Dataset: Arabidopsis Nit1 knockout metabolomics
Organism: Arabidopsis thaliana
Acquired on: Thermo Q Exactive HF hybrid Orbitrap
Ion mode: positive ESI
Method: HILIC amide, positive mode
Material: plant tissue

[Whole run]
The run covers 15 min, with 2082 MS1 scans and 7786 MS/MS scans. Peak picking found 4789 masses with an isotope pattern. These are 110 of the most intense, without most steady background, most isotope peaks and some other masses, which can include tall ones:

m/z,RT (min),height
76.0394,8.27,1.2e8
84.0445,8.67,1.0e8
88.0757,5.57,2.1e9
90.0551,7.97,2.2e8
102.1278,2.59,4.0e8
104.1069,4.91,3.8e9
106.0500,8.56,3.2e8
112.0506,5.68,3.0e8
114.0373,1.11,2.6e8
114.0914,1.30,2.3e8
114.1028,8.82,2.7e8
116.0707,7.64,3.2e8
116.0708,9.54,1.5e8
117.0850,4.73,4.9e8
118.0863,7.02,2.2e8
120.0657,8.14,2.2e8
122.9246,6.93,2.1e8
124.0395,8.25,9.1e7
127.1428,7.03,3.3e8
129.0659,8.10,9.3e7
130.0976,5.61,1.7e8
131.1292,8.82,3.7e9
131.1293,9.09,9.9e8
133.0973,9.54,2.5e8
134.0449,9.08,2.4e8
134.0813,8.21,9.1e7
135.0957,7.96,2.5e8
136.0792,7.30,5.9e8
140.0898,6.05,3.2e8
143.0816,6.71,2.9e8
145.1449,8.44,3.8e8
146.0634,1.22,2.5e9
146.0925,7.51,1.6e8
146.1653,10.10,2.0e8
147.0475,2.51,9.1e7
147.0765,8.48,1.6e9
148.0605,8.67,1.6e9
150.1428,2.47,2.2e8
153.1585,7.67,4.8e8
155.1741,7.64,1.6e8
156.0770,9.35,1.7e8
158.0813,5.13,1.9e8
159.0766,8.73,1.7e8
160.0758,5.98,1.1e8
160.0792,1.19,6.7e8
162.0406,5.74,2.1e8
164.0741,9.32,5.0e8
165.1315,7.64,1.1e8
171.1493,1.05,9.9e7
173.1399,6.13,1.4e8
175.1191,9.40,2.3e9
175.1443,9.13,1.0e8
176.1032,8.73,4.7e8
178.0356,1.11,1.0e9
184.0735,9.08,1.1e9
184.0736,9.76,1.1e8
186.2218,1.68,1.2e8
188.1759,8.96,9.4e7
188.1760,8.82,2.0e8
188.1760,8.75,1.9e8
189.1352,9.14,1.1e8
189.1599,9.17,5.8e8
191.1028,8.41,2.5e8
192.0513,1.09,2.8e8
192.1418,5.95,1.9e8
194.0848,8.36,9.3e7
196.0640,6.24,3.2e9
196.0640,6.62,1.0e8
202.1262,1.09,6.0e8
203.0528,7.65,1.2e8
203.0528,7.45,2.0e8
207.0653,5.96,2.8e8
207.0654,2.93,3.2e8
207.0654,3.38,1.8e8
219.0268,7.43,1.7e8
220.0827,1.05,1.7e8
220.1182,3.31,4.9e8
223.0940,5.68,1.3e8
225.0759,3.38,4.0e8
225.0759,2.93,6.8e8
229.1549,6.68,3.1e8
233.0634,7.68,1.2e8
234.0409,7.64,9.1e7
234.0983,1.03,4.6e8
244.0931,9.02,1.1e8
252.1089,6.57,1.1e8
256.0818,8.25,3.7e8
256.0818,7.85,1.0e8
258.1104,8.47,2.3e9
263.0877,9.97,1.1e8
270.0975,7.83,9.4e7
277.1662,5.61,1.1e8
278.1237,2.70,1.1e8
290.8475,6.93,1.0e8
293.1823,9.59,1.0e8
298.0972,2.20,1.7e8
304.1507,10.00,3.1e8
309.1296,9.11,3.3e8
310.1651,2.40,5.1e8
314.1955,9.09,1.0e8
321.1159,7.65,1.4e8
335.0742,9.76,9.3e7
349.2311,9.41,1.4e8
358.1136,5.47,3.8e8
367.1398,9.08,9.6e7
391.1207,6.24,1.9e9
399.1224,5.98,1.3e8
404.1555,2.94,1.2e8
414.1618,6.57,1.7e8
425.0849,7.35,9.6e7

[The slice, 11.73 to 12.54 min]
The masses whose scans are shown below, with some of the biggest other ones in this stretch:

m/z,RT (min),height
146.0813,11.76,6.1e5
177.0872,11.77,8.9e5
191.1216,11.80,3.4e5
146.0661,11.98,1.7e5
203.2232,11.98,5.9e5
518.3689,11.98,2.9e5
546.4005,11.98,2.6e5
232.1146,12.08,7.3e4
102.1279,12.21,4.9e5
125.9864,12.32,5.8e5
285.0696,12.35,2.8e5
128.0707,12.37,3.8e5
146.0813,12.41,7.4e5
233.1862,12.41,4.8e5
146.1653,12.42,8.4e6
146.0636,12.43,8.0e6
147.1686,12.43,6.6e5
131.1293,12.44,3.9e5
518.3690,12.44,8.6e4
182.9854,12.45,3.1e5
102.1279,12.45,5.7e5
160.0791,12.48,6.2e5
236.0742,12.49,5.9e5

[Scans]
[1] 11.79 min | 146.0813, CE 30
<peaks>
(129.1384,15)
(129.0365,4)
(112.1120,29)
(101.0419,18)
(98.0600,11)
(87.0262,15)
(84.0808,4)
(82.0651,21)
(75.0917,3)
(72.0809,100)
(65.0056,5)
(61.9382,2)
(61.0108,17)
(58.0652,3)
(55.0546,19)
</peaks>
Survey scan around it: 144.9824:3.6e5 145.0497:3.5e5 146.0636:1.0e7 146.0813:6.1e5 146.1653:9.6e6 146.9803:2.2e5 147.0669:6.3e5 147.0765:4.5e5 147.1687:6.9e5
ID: Ion C6H12NO3+, likely [M+H]+ of C6H11NO3; structure open. Estimated probability 0.87. Likely class: Carboxylic acids and derivatives. The spectrum may be mixed.
Candidates for C6H11NO3 [M+H]+, with the chance of each: 0.07 2-formamido-3-methylbutanoic acid, CC(C)C(NC=O)C(=O)O; 0.05 3-amino-4-methyl-2-oxopentanoic acid, CC(C)C(N)C(=O)C(=O)O; 0.04 N-Isobutyrylglycine, CC(C)C(=O)NCC(=O)O; 0.84 something else
Annotated peaks: m/z 55.0546 C4H7+ loss of C2H5NO3; m/z 72.0809 C4H10N+ loss of C2H2O3; m/z 82.0651 C5H8N+ loss of CH2O2 + H2O; m/z 98.0600 C5H8NO+ loss of CH4O2

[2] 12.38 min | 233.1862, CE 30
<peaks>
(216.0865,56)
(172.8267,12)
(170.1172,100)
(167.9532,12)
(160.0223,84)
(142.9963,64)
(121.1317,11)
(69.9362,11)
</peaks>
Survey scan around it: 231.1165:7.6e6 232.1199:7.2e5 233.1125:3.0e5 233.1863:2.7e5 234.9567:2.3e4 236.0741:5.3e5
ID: Ion formula probably C11H25N2O3+. Much of the strong signal is not assigned to this ion. The spectrum may be mixed.

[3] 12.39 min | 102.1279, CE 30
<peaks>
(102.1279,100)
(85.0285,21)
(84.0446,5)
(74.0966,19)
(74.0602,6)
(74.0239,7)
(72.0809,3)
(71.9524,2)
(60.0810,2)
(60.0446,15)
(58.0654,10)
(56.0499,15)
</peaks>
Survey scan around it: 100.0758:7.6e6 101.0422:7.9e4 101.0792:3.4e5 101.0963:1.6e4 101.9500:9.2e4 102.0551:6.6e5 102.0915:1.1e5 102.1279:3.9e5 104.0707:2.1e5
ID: The ion is C6H16N+. The spectrum may be mixed.

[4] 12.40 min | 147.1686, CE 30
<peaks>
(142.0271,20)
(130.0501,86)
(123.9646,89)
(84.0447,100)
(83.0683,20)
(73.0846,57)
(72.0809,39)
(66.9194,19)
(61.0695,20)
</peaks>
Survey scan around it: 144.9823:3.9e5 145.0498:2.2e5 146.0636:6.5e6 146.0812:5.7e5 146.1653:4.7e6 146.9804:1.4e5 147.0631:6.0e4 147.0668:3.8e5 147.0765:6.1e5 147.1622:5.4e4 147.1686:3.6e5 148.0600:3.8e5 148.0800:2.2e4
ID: The ion is C7H20N3+. What was isolated is the M+1 isotope of that ion. The spectrum may be mixed.

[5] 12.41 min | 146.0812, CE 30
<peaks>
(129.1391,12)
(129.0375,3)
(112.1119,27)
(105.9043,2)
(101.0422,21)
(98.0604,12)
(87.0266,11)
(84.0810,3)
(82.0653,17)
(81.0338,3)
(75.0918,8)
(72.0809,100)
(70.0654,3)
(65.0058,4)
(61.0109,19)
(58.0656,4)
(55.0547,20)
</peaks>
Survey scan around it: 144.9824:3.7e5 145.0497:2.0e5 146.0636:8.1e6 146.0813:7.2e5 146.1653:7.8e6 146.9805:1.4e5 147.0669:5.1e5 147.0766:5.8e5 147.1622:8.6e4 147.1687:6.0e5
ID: Ion C6H12NO3+, likely [M+H]+ of C6H11NO3; structure open. Estimated probability 0.87. Likely class: Carboxylic acids and derivatives. The spectrum may be mixed.
Candidates for C6H11NO3 [M+H]+, with the chance of each: 0.07 2-formamido-3-methylbutanoic acid, CC(C)C(NC=O)C(=O)O; 0.05 3-amino-4-methyl-2-oxopentanoic acid, CC(C)C(N)C(=O)C(=O)O; 0.04 N-Isobutyrylglycine, CC(C)C(=O)NCC(=O)O; 0.84 something else
Annotated peaks: m/z 55.0547 C4H7+ loss of C2H5NO3; m/z 72.0809 C4H10N+ loss of C2H2O3; m/z 82.0653 C5H8N+ loss of CH2O2 + H2O; m/z 98.0604 C5H8NO+ loss of CH4O2

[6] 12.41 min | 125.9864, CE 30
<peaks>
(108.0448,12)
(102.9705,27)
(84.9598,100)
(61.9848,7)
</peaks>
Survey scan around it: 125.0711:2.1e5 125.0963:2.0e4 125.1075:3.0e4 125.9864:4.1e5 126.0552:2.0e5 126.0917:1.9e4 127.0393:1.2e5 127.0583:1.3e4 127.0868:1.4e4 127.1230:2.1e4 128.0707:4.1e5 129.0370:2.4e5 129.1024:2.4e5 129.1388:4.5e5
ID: Likely calcium adduct ion: CaC3H4NO2+. Estimated probability 0.65.

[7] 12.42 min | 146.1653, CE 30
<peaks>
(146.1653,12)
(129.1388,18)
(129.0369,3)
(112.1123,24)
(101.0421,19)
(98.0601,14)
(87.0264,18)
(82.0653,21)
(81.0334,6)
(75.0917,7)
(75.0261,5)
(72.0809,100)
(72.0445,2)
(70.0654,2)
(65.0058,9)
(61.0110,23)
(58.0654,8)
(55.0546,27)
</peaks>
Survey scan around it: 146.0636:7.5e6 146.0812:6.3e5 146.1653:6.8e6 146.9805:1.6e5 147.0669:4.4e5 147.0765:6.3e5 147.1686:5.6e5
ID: [M+H]+ of C7H19N3; best candidate, uncertain: spermidine, NCCCCNCCCN. Estimated probability 0.62. Likely class: Organonitrogen compounds. The spectrum may be mixed.
Candidates for C7H19N3 [M+H]+, with the chance of each: 0.62 spermidine, NCCCCNCCCN; 0.38 something else
Annotated peaks: m/z 55.0546 C4H7+; m/z 58.0654 C3H8N+ loss of C4H12N2; m/z 72.0809 C4H10N+ loss of C3H10N2; m/z 75.0917 C3H11N2+ loss of C4H9N; m/z 129.1388 C7H17N2+ loss of NH3; m/z 146.1653 C7H20N3+ precursor

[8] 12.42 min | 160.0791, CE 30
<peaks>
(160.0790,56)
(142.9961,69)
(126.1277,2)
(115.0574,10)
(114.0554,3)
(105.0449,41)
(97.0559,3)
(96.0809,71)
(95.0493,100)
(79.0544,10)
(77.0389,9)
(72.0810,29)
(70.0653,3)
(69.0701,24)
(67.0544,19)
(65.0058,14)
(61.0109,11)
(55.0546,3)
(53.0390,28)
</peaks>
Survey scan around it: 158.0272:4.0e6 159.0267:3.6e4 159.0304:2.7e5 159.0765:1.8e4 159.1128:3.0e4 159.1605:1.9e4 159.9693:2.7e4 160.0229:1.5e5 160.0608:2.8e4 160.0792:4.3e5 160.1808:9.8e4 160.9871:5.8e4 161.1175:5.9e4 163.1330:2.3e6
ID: [M+H]+ of C7H13NOS; best candidate, uncertain: 6-methylsulfinylhexanenitrile, C[S+]([O-])CCCCCC#N. Estimated probability 0.52.
Candidates for C7H13NOS [M+H]+, with the chance of each: 0.52 6-methylsulfinylhexanenitrile, C[S+]([O-])CCCCCC#N; 0.07 6-(methylthio)hexanenitrile oxide, CSCCCCCC#[N+][O-]; 0.41 something else
Annotated peaks: m/z 53.0390 C4H5+ loss of C3H9NOS; m/z 61.0109 C2H5S+ loss of C5H9NO; m/z 65.0058 CH5OS+ loss of C6H9N; m/z 67.0544 C5H7+ loss of C2H7NOS; m/z 69.0701 C5H9+ loss of C2H5NOS; m/z 72.0810 C4H10N+ loss of C3H4OS; m/z 77.0389 C6H5+; m/z 79.0544 C6H7+; m/z 95.0493 C6H7O+; m/z 96.0809 C6H10N+ loss of CH4OS; m/z 115.0574 C6H11S+ loss of CH3NO; m/z 160.0790 C7H14NOS+ precursor

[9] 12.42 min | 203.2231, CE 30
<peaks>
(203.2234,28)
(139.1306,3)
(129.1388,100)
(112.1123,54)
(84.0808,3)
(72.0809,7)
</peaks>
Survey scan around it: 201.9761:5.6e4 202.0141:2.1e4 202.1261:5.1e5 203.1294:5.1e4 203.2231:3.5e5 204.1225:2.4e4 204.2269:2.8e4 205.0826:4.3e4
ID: [M+H]+ of C10H26N4; best candidate, uncertain: Spermine, NCCCNCCCCNCCCN. Estimated probability 0.67. Likely class: Organonitrogen compounds.
Candidates for C10H26N4 [M+H]+, with the chance of each: 0.67 Spermine, NCCCNCCCCNCCCN; 0.33 something else
Annotated peaks: m/z 72.0809 C4H10N+ loss of C6H17N3; m/z 129.1388 C7H17N2+ loss of C3H10N2; m/z 203.2234 C10H27N4+ precursor

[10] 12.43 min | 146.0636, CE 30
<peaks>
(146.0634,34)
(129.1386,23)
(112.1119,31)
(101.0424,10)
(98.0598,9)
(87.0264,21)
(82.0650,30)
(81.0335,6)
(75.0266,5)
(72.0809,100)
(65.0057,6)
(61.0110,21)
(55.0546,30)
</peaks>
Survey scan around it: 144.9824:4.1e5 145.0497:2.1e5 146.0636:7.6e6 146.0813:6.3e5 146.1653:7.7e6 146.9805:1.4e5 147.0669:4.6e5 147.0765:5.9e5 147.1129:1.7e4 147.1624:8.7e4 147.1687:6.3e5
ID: Ion C6H12NOS+, likely [M+H]+ of C6H11NOS; structure open. Estimated probability 0.82. Likely class: Sulfoxides. The spectrum may be mixed.
Candidates for C6H11NOS [M+H]+, with the chance of each: 0.54 5-methylsulfinylpentyl nitrile, C[S+]([O-])CCCCC#N; 0.46 something else
Annotated peaks: m/z 55.0546 C4H7+ loss of C2H5NOS; m/z 61.0110 C2H5S+ loss of C4H7NO; m/z 65.0057 CH5OS+ loss of C5H7N; m/z 72.0809 C4H10N+ loss of C2H2OS; m/z 75.0266 C3H7S+ loss of C3H5NO; m/z 81.0335 C5H5O+; m/z 82.0650 C5H8N+ loss of CH4OS; m/z 87.0264 C4H7S+ loss of C2H5NO; m/z 98.0598 C5H8NO+ loss of CH4S; m/z 101.0424 C5H9S+ loss of CH3NO; m/z 146.0634 C6H12NOS+ precursor

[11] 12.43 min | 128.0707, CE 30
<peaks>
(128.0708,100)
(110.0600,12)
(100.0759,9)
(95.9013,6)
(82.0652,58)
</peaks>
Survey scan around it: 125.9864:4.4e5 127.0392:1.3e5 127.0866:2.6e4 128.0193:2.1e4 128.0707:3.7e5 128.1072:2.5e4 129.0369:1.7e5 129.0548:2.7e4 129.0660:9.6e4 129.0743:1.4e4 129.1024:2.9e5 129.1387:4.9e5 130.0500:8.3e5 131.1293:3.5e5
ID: Ion C6H10NO2+, likely [M+H]+ of C6H9NO2; structure open. Estimated probability 0.80.
Annotated peaks: m/z 82.0652 C5H8N+ loss of CH2O2; m/z 100.0759 C5H10NO+ loss of CO; m/z 110.0600 C6H8NO+ loss of H2O; m/z 128.0708 C6H10NO2+ precursor

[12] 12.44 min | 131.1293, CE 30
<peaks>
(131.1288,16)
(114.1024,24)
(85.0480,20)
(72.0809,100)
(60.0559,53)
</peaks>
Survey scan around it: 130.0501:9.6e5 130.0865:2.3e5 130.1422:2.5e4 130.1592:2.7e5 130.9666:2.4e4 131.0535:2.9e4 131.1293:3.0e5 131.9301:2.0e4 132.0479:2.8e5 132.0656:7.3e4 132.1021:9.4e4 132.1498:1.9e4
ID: [M+H]+ of C5H14N4; probably Agmatine, N=C(N)NCCCCN or a near isomer. Estimated probability 0.86. Likely class: Organonitrogen compounds.
Candidates for C5H14N4 [M+H]+, with the chance of each: 0.47 Agmatine, N=C(N)NCCCCN; 0.53 something else
Annotated peaks: m/z 72.0809 C4H10N+ loss of CH5N3; m/z 114.1024 C5H12N3+ loss of NH3; m/z 131.1288 C5H15N4+ precursor

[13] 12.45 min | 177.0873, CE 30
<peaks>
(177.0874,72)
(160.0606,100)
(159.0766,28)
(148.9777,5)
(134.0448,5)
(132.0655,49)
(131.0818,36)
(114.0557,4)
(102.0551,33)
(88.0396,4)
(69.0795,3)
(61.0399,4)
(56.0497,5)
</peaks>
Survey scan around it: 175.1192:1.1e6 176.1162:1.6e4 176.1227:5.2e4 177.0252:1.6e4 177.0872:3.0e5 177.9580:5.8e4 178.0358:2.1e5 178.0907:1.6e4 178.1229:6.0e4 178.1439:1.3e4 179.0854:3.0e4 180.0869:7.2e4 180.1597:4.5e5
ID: Likely 2-[2-aminoethyl(carboxymethyl)amino]acetic acid, NCCN(CC(=O)O)CC(=O)O (C6H12N2O4, [M+H]+). Estimated probability 0.71. Likely class: Carboxylic acids and derivatives.
Candidates for C6H12N2O4 [M+H]+, with the chance of each: 0.71 2-[2-aminoethyl(carboxymethyl)amino]acetic acid, NCCN(CC(=O)O)CC(=O)O; 0.04 Ethylenediaminediacetic acid, O=C(O)CNCCNCC(=O)O; 0.25 something else
Annotated peaks: m/z 56.0497 C3H6N+ loss of C3H7NO4; m/z 102.0551 C4H8NO2+ loss of C2H5NO2; m/z 114.0557 C5H8NO2+ loss of CH5NO2; m/z 131.0818 C5H11N2O2+ loss of CH2O2; m/z 132.0655 C5H10NO3+ loss of CH3NO; m/z 134.0448 C4H8NO4+ loss of C2H5N; m/z 159.0766 C6H11N2O3+ loss of H2O; m/z 160.0606 C6H10NO4+ loss of NH3; m/z 177.0874 C6H13N2O4+ precursor

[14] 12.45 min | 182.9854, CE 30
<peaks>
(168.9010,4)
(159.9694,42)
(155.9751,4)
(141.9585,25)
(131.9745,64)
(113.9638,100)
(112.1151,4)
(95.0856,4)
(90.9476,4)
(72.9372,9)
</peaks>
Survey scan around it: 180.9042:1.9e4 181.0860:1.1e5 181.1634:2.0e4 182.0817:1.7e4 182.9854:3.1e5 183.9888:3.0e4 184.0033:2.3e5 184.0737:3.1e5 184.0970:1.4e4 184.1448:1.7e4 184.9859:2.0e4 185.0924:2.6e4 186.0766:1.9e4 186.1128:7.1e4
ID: Likely inorganic or metal-containing ion. Estimated probability 0.80.

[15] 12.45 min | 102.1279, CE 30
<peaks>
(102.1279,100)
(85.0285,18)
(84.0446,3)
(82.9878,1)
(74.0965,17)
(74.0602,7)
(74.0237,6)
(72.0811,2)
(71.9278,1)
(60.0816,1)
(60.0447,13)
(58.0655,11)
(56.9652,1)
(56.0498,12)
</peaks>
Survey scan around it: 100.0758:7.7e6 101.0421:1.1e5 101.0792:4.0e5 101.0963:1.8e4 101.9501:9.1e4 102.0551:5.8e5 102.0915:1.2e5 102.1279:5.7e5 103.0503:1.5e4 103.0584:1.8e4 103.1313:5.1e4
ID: The ion is C6H16N+. The spectrum may be mixed.

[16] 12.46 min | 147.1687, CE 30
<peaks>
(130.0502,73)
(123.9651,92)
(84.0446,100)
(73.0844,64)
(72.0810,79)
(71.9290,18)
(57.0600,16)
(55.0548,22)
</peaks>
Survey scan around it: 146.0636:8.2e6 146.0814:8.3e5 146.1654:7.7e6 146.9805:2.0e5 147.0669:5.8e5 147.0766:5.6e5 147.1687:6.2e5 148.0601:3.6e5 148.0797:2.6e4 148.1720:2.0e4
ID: The ion is C7H20N3+. What was isolated is the M+1 isotope of that ion. The spectrum may be mixed.

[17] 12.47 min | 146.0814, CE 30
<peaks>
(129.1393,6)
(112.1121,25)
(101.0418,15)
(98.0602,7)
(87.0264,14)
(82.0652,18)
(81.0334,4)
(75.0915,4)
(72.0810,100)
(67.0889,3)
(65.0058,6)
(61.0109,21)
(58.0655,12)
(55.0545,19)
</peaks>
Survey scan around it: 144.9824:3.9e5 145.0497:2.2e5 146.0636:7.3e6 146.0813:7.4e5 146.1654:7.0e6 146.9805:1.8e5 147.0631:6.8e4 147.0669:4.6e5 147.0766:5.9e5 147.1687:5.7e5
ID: Ion C6H12NO3+, likely [M+H]+ of C6H11NO3; structure open. Estimated probability 0.87. Likely class: Carboxylic acids and derivatives. The spectrum may be mixed.
Candidates for C6H11NO3 [M+H]+, with the chance of each: 0.07 2-formamido-3-methylbutanoic acid, CC(C)C(NC=O)C(=O)O; 0.05 3-amino-4-methyl-2-oxopentanoic acid, CC(C)C(N)C(=O)C(=O)O; 0.04 N-Isobutyrylglycine, CC(C)C(=O)NCC(=O)O; 0.84 something else
Annotated peaks: m/z 55.0545 C4H7+ loss of C2H5NO3; m/z 58.0655 C3H8N+ loss of C3H4O3; m/z 72.0810 C4H10N+ loss of C2H2O3; m/z 81.0334 C5H5O+; m/z 82.0652 C5H8N+ loss of CH2O2 + H2O; m/z 98.0602 C5H8NO+ loss of CH4O2

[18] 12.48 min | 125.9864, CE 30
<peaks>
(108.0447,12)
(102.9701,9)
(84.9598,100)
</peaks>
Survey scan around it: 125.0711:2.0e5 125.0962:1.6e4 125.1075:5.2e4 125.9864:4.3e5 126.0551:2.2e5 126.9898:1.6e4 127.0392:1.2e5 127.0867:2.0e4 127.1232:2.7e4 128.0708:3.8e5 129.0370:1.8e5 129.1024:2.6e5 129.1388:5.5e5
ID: Likely calcium adduct ion: CaC3H4NO2+. Estimated probability 0.65.

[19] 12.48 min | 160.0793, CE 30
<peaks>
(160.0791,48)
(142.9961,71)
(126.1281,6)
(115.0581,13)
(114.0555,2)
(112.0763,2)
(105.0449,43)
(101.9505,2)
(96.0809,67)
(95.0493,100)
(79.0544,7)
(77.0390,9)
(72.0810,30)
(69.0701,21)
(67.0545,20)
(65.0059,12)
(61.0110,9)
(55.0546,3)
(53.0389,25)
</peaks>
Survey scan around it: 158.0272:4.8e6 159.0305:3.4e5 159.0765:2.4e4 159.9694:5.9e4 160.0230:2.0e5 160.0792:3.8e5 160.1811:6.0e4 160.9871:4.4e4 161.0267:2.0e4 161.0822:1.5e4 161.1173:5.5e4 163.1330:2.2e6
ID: [M+H]+ of C7H13NOS; best candidate, uncertain: 6-methylsulfinylhexanenitrile, C[S+]([O-])CCCCCC#N. Estimated probability 0.51.
Candidates for C7H13NOS [M+H]+, with the chance of each: 0.51 6-methylsulfinylhexanenitrile, C[S+]([O-])CCCCCC#N; 0.07 6-(methylthio)hexanenitrile oxide, CSCCCCCC#[N+][O-]; 0.42 something else
Annotated peaks: m/z 53.0389 C4H5+ loss of C3H9NOS; m/z 61.0110 C2H5S+ loss of C5H9NO; m/z 65.0059 CH5OS+ loss of C6H9N; m/z 67.0545 C5H7+ loss of C2H7NOS; m/z 69.0701 C5H9+ loss of C2H5NOS; m/z 72.0810 C4H10N+ loss of C3H4OS; m/z 77.0390 C6H5+; m/z 79.0544 C6H7+; m/z 95.0493 C6H7O+; m/z 96.0809 C6H10N+ loss of CH4OS; m/z 115.0581 C6H11S+ loss of CH3NO; m/z 160.0791 C7H14NOS+ precursor

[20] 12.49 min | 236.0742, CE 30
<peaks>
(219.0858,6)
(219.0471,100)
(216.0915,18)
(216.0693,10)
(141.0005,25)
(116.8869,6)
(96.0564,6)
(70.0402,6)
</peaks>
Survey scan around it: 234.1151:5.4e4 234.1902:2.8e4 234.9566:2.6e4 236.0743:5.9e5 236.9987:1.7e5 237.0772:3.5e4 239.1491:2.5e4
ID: [M+NH4]+ of C12H10O2S; probably Diphenylsulfone, O=S(=O)(c1ccccc1)c1ccccc1 or a near isomer. Estimated probability 0.80.
Candidates for C12H10O2S [M+NH4]+, with the chance of each: 0.49 Diphenylsulfone, O=S(=O)(c1ccccc1)c1ccccc1; 0.51 something else
Annotated peaks: m/z 141.0005 C6H5O2S+ loss of C6H9N; m/z 219.0471 C12H11O2S+ loss of NH3

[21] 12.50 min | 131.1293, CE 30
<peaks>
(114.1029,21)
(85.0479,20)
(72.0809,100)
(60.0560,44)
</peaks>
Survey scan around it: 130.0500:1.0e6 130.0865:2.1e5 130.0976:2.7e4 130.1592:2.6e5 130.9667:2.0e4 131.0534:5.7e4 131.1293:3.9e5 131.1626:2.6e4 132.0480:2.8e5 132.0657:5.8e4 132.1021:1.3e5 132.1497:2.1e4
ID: [M+H]+ of C5H14N4; best candidate, uncertain: Agmatine, N=C(N)NCCCCN. Estimated probability 0.69. Likely class: Organonitrogen compounds.
Candidates for C5H14N4 [M+H]+, with the chance of each: 0.69 Agmatine, N=C(N)NCCCCN; 0.31 something else
Annotated peaks: m/z 72.0809 C4H10N+ loss of CH5N3; m/z 114.1029 C5H12N3+ loss of NH3

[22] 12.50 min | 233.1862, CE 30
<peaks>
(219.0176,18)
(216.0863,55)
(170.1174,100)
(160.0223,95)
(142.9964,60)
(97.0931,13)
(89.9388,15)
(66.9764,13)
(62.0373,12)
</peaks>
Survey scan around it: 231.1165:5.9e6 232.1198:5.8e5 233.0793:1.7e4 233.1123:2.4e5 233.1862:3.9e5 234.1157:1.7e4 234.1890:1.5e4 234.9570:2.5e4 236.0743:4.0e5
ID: Ion formula probably C11H25N2O3+. Much of the strong signal is not assigned to this ion.

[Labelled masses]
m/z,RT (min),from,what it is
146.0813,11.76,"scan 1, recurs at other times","probably C6H11NO3 [M+H]+ (the spectrum may be mixed) (perhaps background, or a peak's tail)"
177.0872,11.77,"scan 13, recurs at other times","likely 2-[2-aminoethyl(carboxymethyl)amino]acetic acid, C6H12N2O4 [M+H]+, usually a lab contaminant (perhaps background, or a peak's tail)"
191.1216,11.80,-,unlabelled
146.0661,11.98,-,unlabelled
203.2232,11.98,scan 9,"tentatively Spermine, C10H26N4 [M+H]+"
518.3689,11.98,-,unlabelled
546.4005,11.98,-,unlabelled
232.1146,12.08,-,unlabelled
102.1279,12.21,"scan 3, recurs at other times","probably C6H16N+ (the spectrum may be mixed) (perhaps background, or a peak's tail)"
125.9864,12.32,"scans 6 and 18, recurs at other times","probably a calcium adduct ion (perhaps background, or a peak's tail)"
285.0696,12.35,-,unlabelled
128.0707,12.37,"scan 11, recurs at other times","probably C6H9NO2 [M+H]+ (perhaps background, or a peak's tail)"
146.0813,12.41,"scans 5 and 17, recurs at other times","probably C6H11NO3 [M+H]+ (the spectrum may be mixed) (perhaps background, or a peak's tail)"
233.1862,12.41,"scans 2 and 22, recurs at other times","tentatively C11H25N2O3+ (the spectrum may be mixed) (perhaps background, or a peak's tail)"
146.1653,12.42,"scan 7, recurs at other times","tentatively spermidine, C7H19N3 [M+H]+ (the spectrum may be mixed) (perhaps background, or a peak's tail)"
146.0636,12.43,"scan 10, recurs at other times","probably C6H11NOS [M+H]+ (the spectrum may be mixed) (perhaps background, or a peak's tail)"
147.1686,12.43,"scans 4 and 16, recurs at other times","perhaps an isotope peak of C7H20N3+ (perhaps background, or a peak's tail)"
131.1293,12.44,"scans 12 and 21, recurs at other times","likely Agmatine or an isomer, C5H14N4 [M+H]+ (perhaps background, or a peak's tail)"
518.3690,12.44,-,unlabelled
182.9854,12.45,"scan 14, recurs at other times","probably an inorganic or metal-containing ion (perhaps background, or a peak's tail)"
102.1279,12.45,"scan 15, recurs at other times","probably C6H16N+ (the spectrum may be mixed) (perhaps background, or a peak's tail)"
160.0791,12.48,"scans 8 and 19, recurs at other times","tentatively 6-methylsulfinylhexanenitrile, C7H13NOS [M+H]+ (perhaps background, or a peak's tail)"
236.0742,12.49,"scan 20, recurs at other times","likely Diphenylsulfone or an isomer, C12H10O2S [M+NH4]+, usually a lab contaminant (perhaps background, or a peak's tail)"